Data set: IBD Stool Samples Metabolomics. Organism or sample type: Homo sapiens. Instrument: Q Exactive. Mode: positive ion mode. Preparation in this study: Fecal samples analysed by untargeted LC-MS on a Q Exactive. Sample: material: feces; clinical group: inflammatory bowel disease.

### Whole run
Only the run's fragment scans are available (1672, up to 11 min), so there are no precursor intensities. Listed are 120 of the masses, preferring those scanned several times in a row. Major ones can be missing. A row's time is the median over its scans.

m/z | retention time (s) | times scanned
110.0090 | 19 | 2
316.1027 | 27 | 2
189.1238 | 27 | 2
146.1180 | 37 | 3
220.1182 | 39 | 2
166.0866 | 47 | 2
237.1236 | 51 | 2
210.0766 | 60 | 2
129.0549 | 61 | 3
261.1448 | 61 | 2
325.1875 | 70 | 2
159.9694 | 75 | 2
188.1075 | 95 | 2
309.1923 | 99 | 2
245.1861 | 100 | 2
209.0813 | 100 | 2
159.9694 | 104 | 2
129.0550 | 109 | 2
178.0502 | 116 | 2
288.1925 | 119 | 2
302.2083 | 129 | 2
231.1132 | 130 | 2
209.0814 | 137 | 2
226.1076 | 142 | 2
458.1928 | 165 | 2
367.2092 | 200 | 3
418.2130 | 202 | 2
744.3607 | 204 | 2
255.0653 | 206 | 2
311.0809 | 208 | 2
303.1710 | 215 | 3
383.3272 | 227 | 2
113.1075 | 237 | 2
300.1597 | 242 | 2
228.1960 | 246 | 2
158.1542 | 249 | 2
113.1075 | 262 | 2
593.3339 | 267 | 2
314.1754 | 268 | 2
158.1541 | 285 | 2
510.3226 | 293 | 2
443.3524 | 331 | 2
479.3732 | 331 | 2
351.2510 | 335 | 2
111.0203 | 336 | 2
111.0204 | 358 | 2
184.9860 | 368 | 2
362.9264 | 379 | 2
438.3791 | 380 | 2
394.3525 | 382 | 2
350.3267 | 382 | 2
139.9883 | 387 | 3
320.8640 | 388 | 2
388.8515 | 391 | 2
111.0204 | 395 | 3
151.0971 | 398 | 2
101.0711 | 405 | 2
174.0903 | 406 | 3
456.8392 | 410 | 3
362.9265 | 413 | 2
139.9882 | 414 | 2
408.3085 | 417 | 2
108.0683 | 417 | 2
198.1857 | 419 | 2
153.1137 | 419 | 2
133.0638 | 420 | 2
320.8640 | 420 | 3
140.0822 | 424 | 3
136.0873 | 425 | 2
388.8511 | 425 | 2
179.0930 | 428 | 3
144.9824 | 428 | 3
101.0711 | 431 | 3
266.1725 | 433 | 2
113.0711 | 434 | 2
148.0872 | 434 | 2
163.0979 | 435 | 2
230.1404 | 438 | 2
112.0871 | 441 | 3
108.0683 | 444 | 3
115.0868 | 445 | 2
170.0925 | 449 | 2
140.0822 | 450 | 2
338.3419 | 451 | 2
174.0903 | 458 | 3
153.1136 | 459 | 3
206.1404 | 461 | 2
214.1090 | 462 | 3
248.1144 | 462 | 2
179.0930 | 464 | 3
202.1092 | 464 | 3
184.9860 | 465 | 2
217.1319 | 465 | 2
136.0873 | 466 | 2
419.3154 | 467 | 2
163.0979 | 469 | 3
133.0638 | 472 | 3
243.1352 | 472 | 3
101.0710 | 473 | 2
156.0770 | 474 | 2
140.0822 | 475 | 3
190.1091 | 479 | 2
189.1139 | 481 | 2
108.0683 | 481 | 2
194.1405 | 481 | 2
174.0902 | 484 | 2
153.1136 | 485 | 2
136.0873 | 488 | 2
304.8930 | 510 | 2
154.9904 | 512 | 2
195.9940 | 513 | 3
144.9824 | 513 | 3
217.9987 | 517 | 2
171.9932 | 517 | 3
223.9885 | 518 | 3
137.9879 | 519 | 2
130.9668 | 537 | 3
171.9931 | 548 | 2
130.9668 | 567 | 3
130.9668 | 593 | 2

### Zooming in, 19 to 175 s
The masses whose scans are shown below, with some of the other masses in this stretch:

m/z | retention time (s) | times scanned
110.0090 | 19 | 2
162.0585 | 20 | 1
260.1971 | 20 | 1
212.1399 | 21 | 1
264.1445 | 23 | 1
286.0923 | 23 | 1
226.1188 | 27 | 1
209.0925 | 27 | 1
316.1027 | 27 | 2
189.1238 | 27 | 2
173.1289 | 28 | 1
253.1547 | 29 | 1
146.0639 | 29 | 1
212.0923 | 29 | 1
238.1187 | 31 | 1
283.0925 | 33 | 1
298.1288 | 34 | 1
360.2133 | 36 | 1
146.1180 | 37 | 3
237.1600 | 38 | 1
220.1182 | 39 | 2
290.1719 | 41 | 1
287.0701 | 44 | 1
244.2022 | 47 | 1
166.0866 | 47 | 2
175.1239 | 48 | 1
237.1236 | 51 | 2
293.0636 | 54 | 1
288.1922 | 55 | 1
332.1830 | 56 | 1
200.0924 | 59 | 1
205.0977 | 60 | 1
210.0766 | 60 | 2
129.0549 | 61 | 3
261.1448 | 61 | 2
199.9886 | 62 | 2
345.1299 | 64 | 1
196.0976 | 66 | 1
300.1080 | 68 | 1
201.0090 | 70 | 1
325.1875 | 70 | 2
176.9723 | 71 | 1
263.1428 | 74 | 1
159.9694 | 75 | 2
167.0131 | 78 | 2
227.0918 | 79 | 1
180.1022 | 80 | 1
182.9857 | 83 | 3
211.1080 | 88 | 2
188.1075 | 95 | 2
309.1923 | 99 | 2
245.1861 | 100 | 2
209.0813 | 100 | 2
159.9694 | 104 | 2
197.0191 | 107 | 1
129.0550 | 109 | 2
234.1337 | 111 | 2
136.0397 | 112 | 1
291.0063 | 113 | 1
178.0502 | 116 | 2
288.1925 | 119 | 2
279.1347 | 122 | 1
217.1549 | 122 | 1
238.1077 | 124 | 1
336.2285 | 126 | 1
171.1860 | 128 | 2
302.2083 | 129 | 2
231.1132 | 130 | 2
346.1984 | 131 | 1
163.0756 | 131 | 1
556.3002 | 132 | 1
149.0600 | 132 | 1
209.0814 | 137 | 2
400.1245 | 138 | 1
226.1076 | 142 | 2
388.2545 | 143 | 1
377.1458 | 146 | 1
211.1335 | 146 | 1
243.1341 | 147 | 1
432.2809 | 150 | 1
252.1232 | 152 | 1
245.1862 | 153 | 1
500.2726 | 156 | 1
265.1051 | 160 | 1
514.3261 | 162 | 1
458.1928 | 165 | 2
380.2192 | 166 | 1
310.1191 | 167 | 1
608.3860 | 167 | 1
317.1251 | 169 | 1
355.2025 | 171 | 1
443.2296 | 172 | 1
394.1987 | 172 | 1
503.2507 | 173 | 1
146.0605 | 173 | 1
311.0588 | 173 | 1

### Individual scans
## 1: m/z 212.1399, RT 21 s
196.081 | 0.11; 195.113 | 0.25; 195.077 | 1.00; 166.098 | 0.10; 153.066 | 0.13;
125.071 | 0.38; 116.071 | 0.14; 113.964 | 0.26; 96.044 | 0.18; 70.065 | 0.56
The ion is C10H18N3O2+.
Ranked candidates: O=C1C2CCCN2C(=O)C2CCCN12 as [M+NH4]+ (20%) | NCCCC1NC(=O)C2CCCN2C1=O as [M+H]+ (16%) | C=CCC1NC(=O)C2CCCN2C1=O as [M+NH4]+ (4%) | something else (60%)
Peak formulas, by exact mass: m/z 70.065 C4H8N+ | m/z 96.044 C5H6NO+ | m/z 116.071 C5H10NO2+ (loss of C5H8N2) | m/z 125.071 C6H9N2O+ (loss of C4H9NO) | m/z 153.066 C7H9N2O2+ (loss of C3H9N) | m/z 166.098 C8H12N3O+ (loss of C2H6O) | m/z 195.113 C10H15N2O2+ (loss of NH3)

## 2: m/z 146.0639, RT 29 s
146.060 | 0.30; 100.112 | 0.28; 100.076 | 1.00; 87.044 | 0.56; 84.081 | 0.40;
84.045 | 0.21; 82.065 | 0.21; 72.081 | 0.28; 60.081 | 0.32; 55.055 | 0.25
Ion formula probably C6H12NOS+. The call may need more than this one scan.
Ranked candidates for C6H11NOS [M+H]+: 5-methylsulfinylpentyl nitrile, C[S+]([O-])CCCCC#N (44%) | something else (56%)
Peak formulas, by exact mass: m/z 55.055 C4H7+ (loss of C2H5NOS) | m/z 60.081 C3H10N+ (loss of C3H2OS) | m/z 72.081 C4H10N+ (loss of C2H2OS) | m/z 82.065 C5H8N+ (loss of CH4OS) | m/z 84.045 C4H6NO+ (loss of C2H6S) | m/z 84.081 C5H10N+ (loss of CH2OS) | m/z 100.076 C5H10NO+ (loss of CH2S)

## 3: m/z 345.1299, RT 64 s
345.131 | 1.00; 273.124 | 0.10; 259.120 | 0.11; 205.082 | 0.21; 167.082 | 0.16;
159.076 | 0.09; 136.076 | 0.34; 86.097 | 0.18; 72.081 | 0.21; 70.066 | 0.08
Ion formula probably C14H21N2O8+. This ion alone may not settle the call.
Peak formulas, by exact mass: m/z 70.066 C4H8N+ | m/z 72.081 C4H10N+ | m/z 86.097 C5H12N+ | m/z 136.076 C8H10NO+ | m/z 159.076 C6H11N2O3+ | m/z 167.082 C8H11N2O2+ | m/z 205.082 C7H13N2O5+ | m/z 345.131 C14H21N2O8+ precursor

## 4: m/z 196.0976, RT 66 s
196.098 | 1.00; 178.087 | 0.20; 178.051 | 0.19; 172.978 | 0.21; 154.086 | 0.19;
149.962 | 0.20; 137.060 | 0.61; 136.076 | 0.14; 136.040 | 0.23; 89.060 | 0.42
C10H14NO3+; most likely C10H13NO3 as [M+H]+. No structure assigned.
Peak formulas, by exact mass: m/z 89.060 C4H9O2+ | m/z 136.040 C7H6NO2+ (loss of C3H8O) | m/z 136.076 C8H10NO+ (loss of C2H4O2) | m/z 137.060 C8H9O2+ (loss of C2H5NO) | m/z 154.086 C8H12NO2+ (loss of C2H2O) | m/z 178.087 C10H12NO2+ (loss of H2O) | m/z 196.098 C10H14NO3+ precursor

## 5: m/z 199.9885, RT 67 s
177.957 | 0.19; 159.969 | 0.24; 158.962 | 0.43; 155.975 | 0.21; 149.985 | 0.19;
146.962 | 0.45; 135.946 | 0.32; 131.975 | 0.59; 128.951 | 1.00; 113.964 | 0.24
Likely inorganic or metal-containing ion.

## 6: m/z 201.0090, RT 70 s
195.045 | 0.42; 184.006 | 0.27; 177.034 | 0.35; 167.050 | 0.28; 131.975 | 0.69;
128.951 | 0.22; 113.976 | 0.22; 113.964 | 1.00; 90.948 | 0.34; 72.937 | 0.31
Probably not a sample metabolite as such: iron adduct ion, FeC7H10N2Na+.

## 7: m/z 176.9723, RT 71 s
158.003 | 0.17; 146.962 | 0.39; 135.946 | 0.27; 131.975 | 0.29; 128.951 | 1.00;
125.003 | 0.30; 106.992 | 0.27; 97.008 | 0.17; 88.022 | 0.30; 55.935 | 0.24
Likely inorganic or metal-containing ion.

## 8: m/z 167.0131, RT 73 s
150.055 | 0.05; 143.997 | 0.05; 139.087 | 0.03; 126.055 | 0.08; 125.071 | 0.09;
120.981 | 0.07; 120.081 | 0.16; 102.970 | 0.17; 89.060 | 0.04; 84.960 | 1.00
Probably not a sample metabolite as such: calcium adduct ion, CaC5H7N2O2+.

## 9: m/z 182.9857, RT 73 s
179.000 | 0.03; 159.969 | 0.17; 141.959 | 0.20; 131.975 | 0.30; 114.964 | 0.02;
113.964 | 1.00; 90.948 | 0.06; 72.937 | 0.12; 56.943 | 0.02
Likely inorganic or metal-containing ion.

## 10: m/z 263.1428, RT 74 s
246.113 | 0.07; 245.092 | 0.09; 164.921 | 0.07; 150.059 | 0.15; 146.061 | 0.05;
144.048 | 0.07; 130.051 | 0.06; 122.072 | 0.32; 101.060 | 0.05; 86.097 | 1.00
[M+H]+ of C11H22N2O3S; a weak lead is Leu-met, CSCCC(NC(=O)C(N)CC(C)C)C(=O)O or something close to it. Likely class: Carboxylic acids and derivatives. A better scan would help confirm this.
Peak formulas, by exact mass: m/z 86.097 C5H12N+ | m/z 101.060 C5H9O2+ | m/z 130.051 C5H8NO3+ | m/z 144.048 C6H10NOS+ | m/z 150.059 C5H12NO2S+

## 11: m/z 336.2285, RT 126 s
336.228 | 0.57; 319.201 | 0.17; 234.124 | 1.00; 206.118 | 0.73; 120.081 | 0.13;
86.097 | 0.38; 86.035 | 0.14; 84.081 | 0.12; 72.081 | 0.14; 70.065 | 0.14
C18H30N3O3+; most likely C18H29N3O3 as [M+H]+. No structure assigned. Likely class: Phenols.
Ranked candidates for C18H29N3O3 [M+H]+: CC(=O)NCCCCNCCCNC(=O)CCc1ccc(O)cc1 (in silico) (20%) | something else (80%)
Peak formulas, by exact mass: m/z 70.065 C4H8N+ | m/z 72.081 C4H10N+ | m/z 84.081 C5H10N+ | m/z 86.097 C5H12N+ | m/z 120.081 C8H10N+ | m/z 206.118 C12H16NO2+ | m/z 234.124 C12H16N3O2+ | m/z 319.201 C18H27N2O3+ (loss of NH3) | m/z 336.228 C18H30N3O3+ precursor

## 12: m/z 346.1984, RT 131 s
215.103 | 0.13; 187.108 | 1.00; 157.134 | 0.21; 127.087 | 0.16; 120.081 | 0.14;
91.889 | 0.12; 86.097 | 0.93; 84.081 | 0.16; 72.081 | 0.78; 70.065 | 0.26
C15H28N3O6+; most likely C15H27N3O6 as [M+H]+. No structure assigned. Likely class: Polypeptides.
Ranked candidates for C15H27N3O6 [M+H]+: Val-Asp-Ile, CCC(C)C(NC(=O)C(CC(=O)O)NC(=O)C(N)C(C)C)C(=O)O (9%) | Val-Asp-Leu, CC(C)CC(NC(=O)C(CC(=O)O)NC(=O)C(N)C(C)C)C(=O)O (7%) | something else (84%)
Peak formulas, by exact mass: m/z 70.065 C4H8N+ | m/z 72.081 C4H10N+ | m/z 84.081 C5H10N+ | m/z 86.097 C5H12N+ | m/z 120.081 C8H10N+ | m/z 127.087 C6H11N2O+ | m/z 157.134 C8H17N2O+ | m/z 187.108 C8H15N2O3+ | m/z 215.103 C9H15N2O4+

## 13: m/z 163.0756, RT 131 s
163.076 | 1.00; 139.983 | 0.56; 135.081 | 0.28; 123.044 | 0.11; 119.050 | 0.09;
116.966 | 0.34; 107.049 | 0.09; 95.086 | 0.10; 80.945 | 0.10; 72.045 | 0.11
C10H11O2+; most likely C10H10O2 as [M+H]+. No structure assigned.

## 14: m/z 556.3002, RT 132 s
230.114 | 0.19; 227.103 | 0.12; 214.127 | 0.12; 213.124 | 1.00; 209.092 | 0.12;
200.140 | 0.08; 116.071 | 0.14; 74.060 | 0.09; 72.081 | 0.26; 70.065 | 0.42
C25H42N5O9+; most likely C25H41N5O9 as [M+H]+. No structure assigned. Likely class: Polypeptides.
Ranked candidates for C25H41N5O9 [M+H]+: CC(=O)NC(C(=O)NC(C(=O)NC(C(=O)N1CCCC1C(=O)N1CCCC1C(=O)O)C(C)C)C(C)O)C(C)O (in silico) (20%) | something else (80%)
Peak formulas, by exact mass: m/z 70.065 C4H8N+ | m/z 72.081 C4H10N+ | m/z 74.060 C3H8NO+ | m/z 116.071 C5H10NO2+ | m/z 200.140 C9H18N3O2+ | m/z 209.092 C10H13N2O3+ | m/z 213.124 C10H17N2O3+ | m/z 227.103 C10H15N2O4+ | m/z 230.114 C9H16N3O4+

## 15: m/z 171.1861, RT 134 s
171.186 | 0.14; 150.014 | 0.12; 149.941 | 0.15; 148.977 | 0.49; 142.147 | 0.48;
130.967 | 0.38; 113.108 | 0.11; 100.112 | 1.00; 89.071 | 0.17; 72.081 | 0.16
C10H23N2+; most likely C10H22N2 as [M+H]+. No structure assigned. A better scan would help confirm this.
Peak formulas, by exact mass: m/z 72.081 C4H10N+ (loss of C6H13N) | m/z 100.112 C6H14N+ (loss of C4H9N) | m/z 113.108 C6H13N2+ (loss of C4H10) | m/z 171.186 C10H23N2+ precursor

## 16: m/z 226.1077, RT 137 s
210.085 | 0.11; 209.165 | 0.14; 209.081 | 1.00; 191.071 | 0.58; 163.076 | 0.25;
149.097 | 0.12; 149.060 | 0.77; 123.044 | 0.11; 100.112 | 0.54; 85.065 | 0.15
The ion is C11H16NO4+.
Peak formulas, by exact mass: m/z 85.065 C5H9O+ | m/z 123.044 C7H7O2+ | m/z 149.060 C9H9O2+ (loss of C2H7NO2) | m/z 149.097 C10H13O+ (loss of CH3NO3) | m/z 163.076 C10H11O2+ (loss of CH5NO2) | m/z 191.071 C11H11O3+ (loss of H2O + NH3) | m/z 209.081 C11H13O4+ (loss of NH3)

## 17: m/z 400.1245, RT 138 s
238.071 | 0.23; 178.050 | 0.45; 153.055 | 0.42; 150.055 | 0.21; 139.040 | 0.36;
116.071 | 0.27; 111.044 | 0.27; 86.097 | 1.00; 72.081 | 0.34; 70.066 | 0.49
Ion formula probably C17H22NO10+.
Peak formulas, by exact mass: m/z 70.066 C4H8N+ | m/z 72.081 C4H10N+ | m/z 86.097 C5H12N+ | m/z 111.044 C6H7O2+ | m/z 116.071 C5H10NO2+ | m/z 139.040 C7H7O3+ | m/z 150.055 C8H8NO2+ | m/z 153.055 C8H9O3+ | m/z 178.050 C9H8NO3+ | m/z 238.071 C11H12NO5+

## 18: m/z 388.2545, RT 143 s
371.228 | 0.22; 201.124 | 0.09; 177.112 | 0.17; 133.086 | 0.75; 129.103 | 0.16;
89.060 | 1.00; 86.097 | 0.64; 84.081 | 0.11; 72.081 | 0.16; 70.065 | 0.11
The ion is C16H38NO9+. Likely class: Organooxygen compounds.
Peak formulas, by exact mass: m/z 89.060 C4H9O2+ | m/z 133.086 C6H13O3+ | m/z 177.112 C8H17O4+ | m/z 371.228 C16H35O9+ (loss of NH3)

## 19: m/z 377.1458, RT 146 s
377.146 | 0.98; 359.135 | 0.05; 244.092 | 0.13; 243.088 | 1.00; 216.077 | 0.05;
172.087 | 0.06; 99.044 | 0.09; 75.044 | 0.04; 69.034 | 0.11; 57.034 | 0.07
C17H20N4O6, seen as [M+H]+. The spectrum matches Riboflavin, Cc1cc2nc3c(=O)[nH]c(=O)nc-3n(CC(O)C(O)C(O)CO)c2cc1C (MSI level 2).
Peak formulas, by exact mass: m/z 57.034 C3H5O+ | m/z 69.034 C4H5O+ | m/z 75.044 C3H7O2+ | m/z 99.044 C5H7O2+ | m/z 172.087 C10H10N3+ | m/z 216.077 C11H10N3O2+ | m/z 243.088 C12H11N4O2+ from *n1c2nc(=O)[nH]c(=O)c-2nc2cc(C)c(C)cc21 | m/z 359.135 C17H19N4O5+ (loss of H2O) | m/z 377.146 C17H21N4O6+ precursor

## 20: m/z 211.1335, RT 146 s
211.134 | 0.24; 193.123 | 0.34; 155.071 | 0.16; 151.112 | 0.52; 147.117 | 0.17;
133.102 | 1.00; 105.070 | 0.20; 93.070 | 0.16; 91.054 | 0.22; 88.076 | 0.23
Mass differences fit H2O to 193.123, C4H8 to 155.071, C2H4O2 to 151.112, CH2O2 + H2O to 147.117. By mass alone: 155.071 C8H11O3+, 151.112 C10H15O+, 147.117 C11H15+, 133.102 C10H13+, 105.070 C8H9+, 93.070 C7H9+, 91.054 C7H7+, 88.076 C4H10NO+.

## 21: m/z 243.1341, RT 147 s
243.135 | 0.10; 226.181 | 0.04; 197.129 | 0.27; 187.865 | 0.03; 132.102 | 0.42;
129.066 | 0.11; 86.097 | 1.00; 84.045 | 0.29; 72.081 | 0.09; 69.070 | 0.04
The ion is C11H19N2O4+. Likely class: Carboxylic acids and derivatives.
Peak formulas, by exact mass: m/z 69.070 C5H9+ | m/z 72.081 C4H10N+ | m/z 84.045 C4H6NO+ | m/z 86.097 C5H12N+ | m/z 129.066 C5H9N2O2+ | m/z 132.102 C6H14NO2+ | m/z 197.129 C10H17N2O2+ (loss of CH2O2) | m/z 243.135 C11H19N2O4+ precursor

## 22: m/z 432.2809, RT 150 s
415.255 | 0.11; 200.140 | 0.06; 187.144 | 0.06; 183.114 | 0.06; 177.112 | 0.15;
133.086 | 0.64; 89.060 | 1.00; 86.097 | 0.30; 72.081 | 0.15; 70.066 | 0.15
The ion is C18H42NO10+. Likely class: Organooxygen compounds.
Peak formulas, by exact mass: m/z 89.060 C4H9O2+ | m/z 133.086 C6H13O3+ | m/z 177.112 C8H17O4+ | m/z 415.255 C18H39O10+ (loss of NH3)

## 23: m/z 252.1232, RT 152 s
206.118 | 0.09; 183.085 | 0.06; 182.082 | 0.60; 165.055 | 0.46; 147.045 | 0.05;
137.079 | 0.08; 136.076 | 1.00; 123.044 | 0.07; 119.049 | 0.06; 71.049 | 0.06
C13H17NO4, seen as [M+H]+. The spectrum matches Tyr-C4:0, CCCC(=O)NC(Cc1ccc(O)cc1)C(=O)O (MSI level 2).
Peak formulas, by exact mass: m/z 71.049 C4H7O+ from *C(=O)CCC | m/z 119.049 C8H7O+ | m/z 123.044 C7H7O2+ | m/z 136.076 C8H10NO+ tyrosine immonium | m/z 147.045 C9H7O2+ | m/z 165.055 C9H9O3+ from *C(Cc1ccc(O)cc1)C(=O)O | m/z 182.082 C9H12NO3+ from *NC(Cc1ccc(O)cc1)C(=O)O | m/z 206.118 C12H16NO2+ (loss of CH2O2)

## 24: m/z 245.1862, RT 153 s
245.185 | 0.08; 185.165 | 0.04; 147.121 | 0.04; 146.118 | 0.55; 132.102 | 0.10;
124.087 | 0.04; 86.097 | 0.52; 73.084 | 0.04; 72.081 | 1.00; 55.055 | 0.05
C12H25N2O3+; most likely C12H24N2O3 as [M+H]+. No structure assigned.
Peak formulas, by exact mass: m/z 55.055 C4H7+ | m/z 72.081 C4H10N+ | m/z 86.097 C5H12N+ | m/z 132.102 C6H14NO2+ | m/z 146.118 C7H16NO2+ (loss of C5H9NO) | m/z 245.185 C12H25N2O3+ precursor

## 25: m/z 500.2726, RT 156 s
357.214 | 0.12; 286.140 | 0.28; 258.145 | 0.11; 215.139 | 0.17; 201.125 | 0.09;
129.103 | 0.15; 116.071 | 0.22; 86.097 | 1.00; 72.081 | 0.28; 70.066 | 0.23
C22H38N5O8+; most likely C22H37N5O8 as [M+H]+. No structure assigned.
Peak formulas, by exact mass: m/z 70.066 C4H8N+ | m/z 72.081 C4H10N+ | m/z 86.097 C5H12N+ | m/z 116.071 C5H10NO2+ | m/z 129.103 C6H13N2O+ | m/z 201.125 C9H17N2O3+ | m/z 215.139 C10H19N2O3+ | m/z 258.145 C11H20N3O4+ | m/z 286.140 C12H20N3O5+ | m/z 357.214 C16H29N4O5+

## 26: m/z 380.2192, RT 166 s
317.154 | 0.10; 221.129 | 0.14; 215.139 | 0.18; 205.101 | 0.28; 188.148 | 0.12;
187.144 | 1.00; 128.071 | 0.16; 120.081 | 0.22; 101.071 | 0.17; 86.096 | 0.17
C19H30N3O5+; most likely C19H29N3O5 as [M+H]+. No structure assigned. Likely class: Polypeptides.
Ranked candidates for C19H29N3O5 [M+H]+: Thr-Ile-Phe, CCC(C)C(NC(=O)C(N)C(C)O)C(=O)NC(Cc1ccccc1)C(=O)O (44%) | Thr-Leu-Phe, CC(C)CC(NC(=O)C(N)C(C)O)C(=O)NC(Cc1ccccc1)C(=O)O (7%) | something else (49%)
Peak formulas, by exact mass: m/z 86.096 C5H12N+ | m/z 101.071 C4H9N2O+ | m/z 120.081 C8H10N+ | m/z 128.071 C6H10NO2+ | m/z 187.144 C9H19N2O2+ | m/z 205.101 C16H13+ | m/z 215.139 C10H19N2O3+ | m/z 221.129 C12H17N2O2+

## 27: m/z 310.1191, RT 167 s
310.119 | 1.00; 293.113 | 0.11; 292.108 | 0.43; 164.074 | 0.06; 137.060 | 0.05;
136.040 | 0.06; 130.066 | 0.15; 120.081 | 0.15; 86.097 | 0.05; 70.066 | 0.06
C17H16N3O3+; most likely C17H15N3O3 as [M+H]+. No structure assigned.
Peak formulas, by exact mass: m/z 70.066 C4H8N+ | m/z 120.081 C8H10N+ | m/z 130.066 C9H8N+ | m/z 136.040 C7H6NO2+ | m/z 137.060 C8H9O2+ | m/z 292.108 C17H14N3O2+ (loss of H2O) | m/z 310.119 C17H16N3O3+ precursor

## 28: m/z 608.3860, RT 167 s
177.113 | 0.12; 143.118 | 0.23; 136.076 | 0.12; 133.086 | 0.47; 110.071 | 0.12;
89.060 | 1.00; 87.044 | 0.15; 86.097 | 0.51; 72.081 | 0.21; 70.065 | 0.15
The ion is C26H58NO14+. Likely class: Organooxygen compounds.
Peak formulas, by exact mass: m/z 87.044 C4H7O2+ | m/z 89.060 C4H9O2+ | m/z 133.086 C6H13O3+ | m/z 177.113 C8H17O4+

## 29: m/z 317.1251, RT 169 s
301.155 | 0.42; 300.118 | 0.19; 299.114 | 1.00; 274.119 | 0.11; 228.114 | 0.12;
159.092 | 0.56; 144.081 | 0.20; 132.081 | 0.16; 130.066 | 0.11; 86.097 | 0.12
C15H17N4O4+; most likely C15H16N4O4 as [M+H]+. No structure assigned. A better scan would help confirm this.
Peak formulas, by exact mass: m/z 86.097 C5H12N+ | m/z 130.066 C9H8N+ | m/z 132.081 C9H10N+ | m/z 144.081 C10H10N+ | m/z 159.092 C10H11N2+ | m/z 228.114 C13H14N3O+ (loss of C2H3NO3) | m/z 274.119 C14H16N3O3+ (loss of HNCO) | m/z 299.114 C15H15N4O3+ (loss of H2O)

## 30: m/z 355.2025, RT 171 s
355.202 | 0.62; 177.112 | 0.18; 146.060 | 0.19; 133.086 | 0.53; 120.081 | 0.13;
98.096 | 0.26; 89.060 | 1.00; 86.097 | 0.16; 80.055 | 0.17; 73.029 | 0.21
C21H27N2O3+; most likely C21H27N2O3 as [M]+. No structure assigned. Likely class: Carboxylic acids and derivatives. A better scan would help confirm this.
Ranked candidates for C21H27N2O3 [M]+: C[N+](C)(C)C(Cc1ccccc1)C(=O)NC(Cc1ccccc1)C(=O)O (in silico) (18%) | something else (82%)
Peak formulas, by exact mass: m/z 73.029 C3H5O2+ | m/z 86.097 C5H12N+ | m/z 98.096 C6H12N+ | m/z 120.081 C8H10N+ | m/z 146.060 C9H8NO+ | m/z 355.202 C21H27N2O3+ precursor

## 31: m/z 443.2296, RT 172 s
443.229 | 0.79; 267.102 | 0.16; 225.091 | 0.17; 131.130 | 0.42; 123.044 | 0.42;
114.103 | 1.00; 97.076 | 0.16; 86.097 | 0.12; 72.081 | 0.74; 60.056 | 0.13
C23H31N4O5+; most likely C23H30N4O5 as [M+H]+. No structure assigned.
Peak formulas, by exact mass: m/z 72.081 C4H10N+ | m/z 86.097 C5H12N+ | m/z 97.076 C5H9N2+ | m/z 114.103 C5H12N3+ | m/z 123.044 C7H7O2+ | m/z 131.130 C5H15N4+ | m/z 225.091 C15H13O2+ | m/z 267.102 C17H15O3+ | m/z 443.229 C23H31N4O5+ precursor

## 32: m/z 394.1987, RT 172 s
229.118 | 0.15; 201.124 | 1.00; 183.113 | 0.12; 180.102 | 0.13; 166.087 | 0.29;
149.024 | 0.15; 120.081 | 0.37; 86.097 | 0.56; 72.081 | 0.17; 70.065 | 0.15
C19H28N3O6+; most likely C19H27N3O6 as [M+H]+. No structure assigned. Likely class: Polypeptides.
Ranked candidates for C19H27N3O6 [M+H]+: Asp-Ile-Phe, CCC(C)C(NC(=O)C(N)CC(=O)O)C(=O)NC(Cc1ccccc1)C(=O)O (52%) | Asp-Leu-Phe, CC(C)CC(NC(=O)C(N)CC(=O)O)C(=O)NC(Cc1ccccc1)C(=O)O (7%) | something else (41%)
Peak formulas, by exact mass: m/z 70.065 C4H8N+ | m/z 72.081 C4H10N+ | m/z 86.097 C5H12N+ | m/z 120.081 C8H10N+ | m/z 149.024 C8H5O3+ | m/z 166.087 C9H12NO2+ | m/z 180.102 C10H14NO2+ | m/z 183.113 C9H15N2O2+ | m/z 201.124 C9H17N2O3+ | m/z 229.118 C10H17N2O4+

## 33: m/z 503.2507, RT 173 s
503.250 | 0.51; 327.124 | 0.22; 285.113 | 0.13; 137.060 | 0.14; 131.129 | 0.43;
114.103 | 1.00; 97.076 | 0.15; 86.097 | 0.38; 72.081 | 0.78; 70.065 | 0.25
C25H35N4O7+; most likely C25H34N4O7 as [M+H]+. No structure assigned.
Peak formulas, by exact mass: m/z 70.065 C4H8N+ | m/z 72.081 C4H10N+ | m/z 86.097 C5H12N+ | m/z 97.076 C5H9N2+ | m/z 114.103 C5H12N3+ | m/z 131.129 C5H15N4+ | m/z 137.060 C8H9O2+ | m/z 285.113 C17H17O4+ | m/z 327.124 C19H19O5+ | m/z 503.250 C25H35N4O7+ precursor

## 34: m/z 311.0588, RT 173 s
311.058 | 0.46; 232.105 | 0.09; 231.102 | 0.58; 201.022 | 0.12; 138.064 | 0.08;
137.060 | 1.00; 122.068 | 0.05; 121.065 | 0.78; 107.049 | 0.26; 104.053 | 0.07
C14H15O6S+; most likely C14H14O6S as [M+H]+. No structure assigned.
Ranked candidates for C14H14O6S [M+H]+: Dihydroresveratrol 4'-sulfate, O=S(=O)(O)Oc1ccc(CCc2cc(O)cc(O)c2)cc1 (6%) | dihydroresveratrol-3-O-sulfate, O=S(=O)(O)Oc1cc(O)cc(CCc2ccc(O)cc2)c1 (4%) | something else (90%)
Peak formulas, by exact mass: m/z 107.049 C7H7O+ | m/z 121.065 C8H9O+ | m/z 137.060 C8H9O2+ | m/z 201.022 C8H9O4S+ | m/z 231.102 C14H15O3+ (loss of SO3) | m/z 311.058 C14H15O6S+ precursor

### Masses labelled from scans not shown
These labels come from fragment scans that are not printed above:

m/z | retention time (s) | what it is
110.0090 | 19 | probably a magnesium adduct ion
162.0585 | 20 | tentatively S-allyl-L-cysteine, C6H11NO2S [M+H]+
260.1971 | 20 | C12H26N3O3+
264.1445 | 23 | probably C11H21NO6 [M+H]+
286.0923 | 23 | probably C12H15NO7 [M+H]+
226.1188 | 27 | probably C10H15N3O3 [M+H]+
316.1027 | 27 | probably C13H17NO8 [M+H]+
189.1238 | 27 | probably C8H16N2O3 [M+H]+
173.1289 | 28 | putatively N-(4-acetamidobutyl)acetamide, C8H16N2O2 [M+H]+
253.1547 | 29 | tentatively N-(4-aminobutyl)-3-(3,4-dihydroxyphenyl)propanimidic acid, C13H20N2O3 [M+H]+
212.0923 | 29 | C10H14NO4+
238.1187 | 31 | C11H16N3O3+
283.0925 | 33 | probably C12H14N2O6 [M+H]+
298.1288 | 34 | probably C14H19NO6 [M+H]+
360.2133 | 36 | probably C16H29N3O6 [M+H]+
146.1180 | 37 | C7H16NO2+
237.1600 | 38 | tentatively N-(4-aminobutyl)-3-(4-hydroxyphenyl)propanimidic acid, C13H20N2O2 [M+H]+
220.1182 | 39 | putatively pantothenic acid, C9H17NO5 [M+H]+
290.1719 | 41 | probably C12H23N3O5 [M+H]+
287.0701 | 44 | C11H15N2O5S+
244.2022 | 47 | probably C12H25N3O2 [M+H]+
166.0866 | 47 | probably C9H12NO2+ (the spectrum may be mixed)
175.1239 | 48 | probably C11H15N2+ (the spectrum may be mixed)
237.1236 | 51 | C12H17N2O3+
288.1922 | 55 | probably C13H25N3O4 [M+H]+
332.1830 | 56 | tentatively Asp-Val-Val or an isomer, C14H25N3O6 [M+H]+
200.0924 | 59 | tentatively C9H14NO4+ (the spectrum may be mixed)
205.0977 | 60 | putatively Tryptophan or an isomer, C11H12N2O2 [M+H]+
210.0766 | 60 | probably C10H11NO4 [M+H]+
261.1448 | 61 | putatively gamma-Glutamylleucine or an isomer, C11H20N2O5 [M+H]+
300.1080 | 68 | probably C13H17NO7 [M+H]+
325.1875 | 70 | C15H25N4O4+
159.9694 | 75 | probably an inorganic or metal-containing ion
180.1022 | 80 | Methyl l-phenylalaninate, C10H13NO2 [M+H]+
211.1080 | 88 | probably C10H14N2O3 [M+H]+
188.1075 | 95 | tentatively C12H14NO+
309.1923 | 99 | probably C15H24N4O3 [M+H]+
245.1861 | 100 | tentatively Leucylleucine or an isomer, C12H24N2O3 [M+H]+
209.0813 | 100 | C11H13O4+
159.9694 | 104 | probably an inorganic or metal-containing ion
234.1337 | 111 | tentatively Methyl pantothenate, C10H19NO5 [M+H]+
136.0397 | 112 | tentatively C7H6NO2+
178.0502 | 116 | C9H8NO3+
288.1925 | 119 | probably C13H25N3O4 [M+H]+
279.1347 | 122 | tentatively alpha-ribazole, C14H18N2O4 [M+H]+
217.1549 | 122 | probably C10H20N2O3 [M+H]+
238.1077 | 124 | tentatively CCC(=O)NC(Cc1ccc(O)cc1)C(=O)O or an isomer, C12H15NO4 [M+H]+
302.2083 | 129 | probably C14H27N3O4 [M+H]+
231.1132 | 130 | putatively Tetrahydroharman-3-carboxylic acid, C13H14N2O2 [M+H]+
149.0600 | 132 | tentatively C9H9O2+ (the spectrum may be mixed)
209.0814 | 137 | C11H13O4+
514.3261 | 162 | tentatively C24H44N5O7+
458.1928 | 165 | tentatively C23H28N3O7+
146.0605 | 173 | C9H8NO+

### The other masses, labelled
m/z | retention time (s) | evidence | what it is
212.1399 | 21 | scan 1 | C10H18N3O2+
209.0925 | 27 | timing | probably [M+H-NH3]+ of the molecule that gives 226.1188 (C10H15N3O3)
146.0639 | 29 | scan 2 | tentatively C6H12NOS+
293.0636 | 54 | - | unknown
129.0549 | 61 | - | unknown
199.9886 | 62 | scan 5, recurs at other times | probably an inorganic or metal-containing ion (perhaps background, or a peak's tail)
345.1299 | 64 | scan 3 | tentatively C14H21N2O8+
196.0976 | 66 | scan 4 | probably C10H13NO3 [M+H]+
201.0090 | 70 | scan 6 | probably an iron adduct ion
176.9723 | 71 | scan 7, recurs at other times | probably an inorganic or metal-containing ion (perhaps background, or a peak's tail)
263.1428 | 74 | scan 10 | tentatively Leu-met or an isomer, C11H22N2O3S [M+H]+
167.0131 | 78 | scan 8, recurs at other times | probably a calcium adduct ion (perhaps background, or a peak's tail)
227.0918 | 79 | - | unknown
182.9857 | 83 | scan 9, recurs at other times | probably an inorganic or metal-containing ion (perhaps background, or a peak's tail)
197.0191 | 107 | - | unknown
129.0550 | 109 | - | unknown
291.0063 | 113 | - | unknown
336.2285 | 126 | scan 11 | probably C18H29N3O3 [M+H]+
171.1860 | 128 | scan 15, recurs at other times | probably C10H22N2 [M+H]+ (perhaps background, or a peak's tail)
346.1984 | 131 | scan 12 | probably C15H27N3O6 [M+H]+
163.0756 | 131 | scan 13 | probably C10H10O2 [M+H]+
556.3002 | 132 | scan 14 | probably C25H41N5O9 [M+H]+
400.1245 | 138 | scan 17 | tentatively C17H22NO10+
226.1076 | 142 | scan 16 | C11H16NO4+
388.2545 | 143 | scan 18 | C16H38NO9+
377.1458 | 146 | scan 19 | putatively Riboflavin, C17H20N4O6 [M+H]+
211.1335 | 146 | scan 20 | unknown
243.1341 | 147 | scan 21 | C11H19N2O4+
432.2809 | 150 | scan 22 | C18H42NO10+
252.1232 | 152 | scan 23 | putatively Tyr-C4:0, C13H17NO4 [M+H]+
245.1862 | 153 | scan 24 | probably C12H24N2O3 [M+H]+
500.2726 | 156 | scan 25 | probably C22H37N5O8 [M+H]+
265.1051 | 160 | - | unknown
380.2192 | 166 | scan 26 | probably C19H29N3O5 [M+H]+
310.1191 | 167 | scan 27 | probably C17H15N3O3 [M+H]+
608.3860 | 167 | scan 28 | C26H58NO14+
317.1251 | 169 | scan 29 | probably C15H16N4O4 [M+H]+
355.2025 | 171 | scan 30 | probably C21H27N2O3 [M]+
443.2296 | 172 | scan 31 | probably C23H30N4O5 [M+H]+
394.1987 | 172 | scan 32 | probably C19H27N3O6 [M+H]+
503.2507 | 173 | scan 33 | probably C25H34N4O7 [M+H]+
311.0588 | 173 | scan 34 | probably C14H14O6S [M+H]+

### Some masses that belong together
- At 27 s, 2 masses probably come from one molecule, C10H15N3O3: 226.1188 [M+H]+ and 209.0925 [M+H-NH3]+.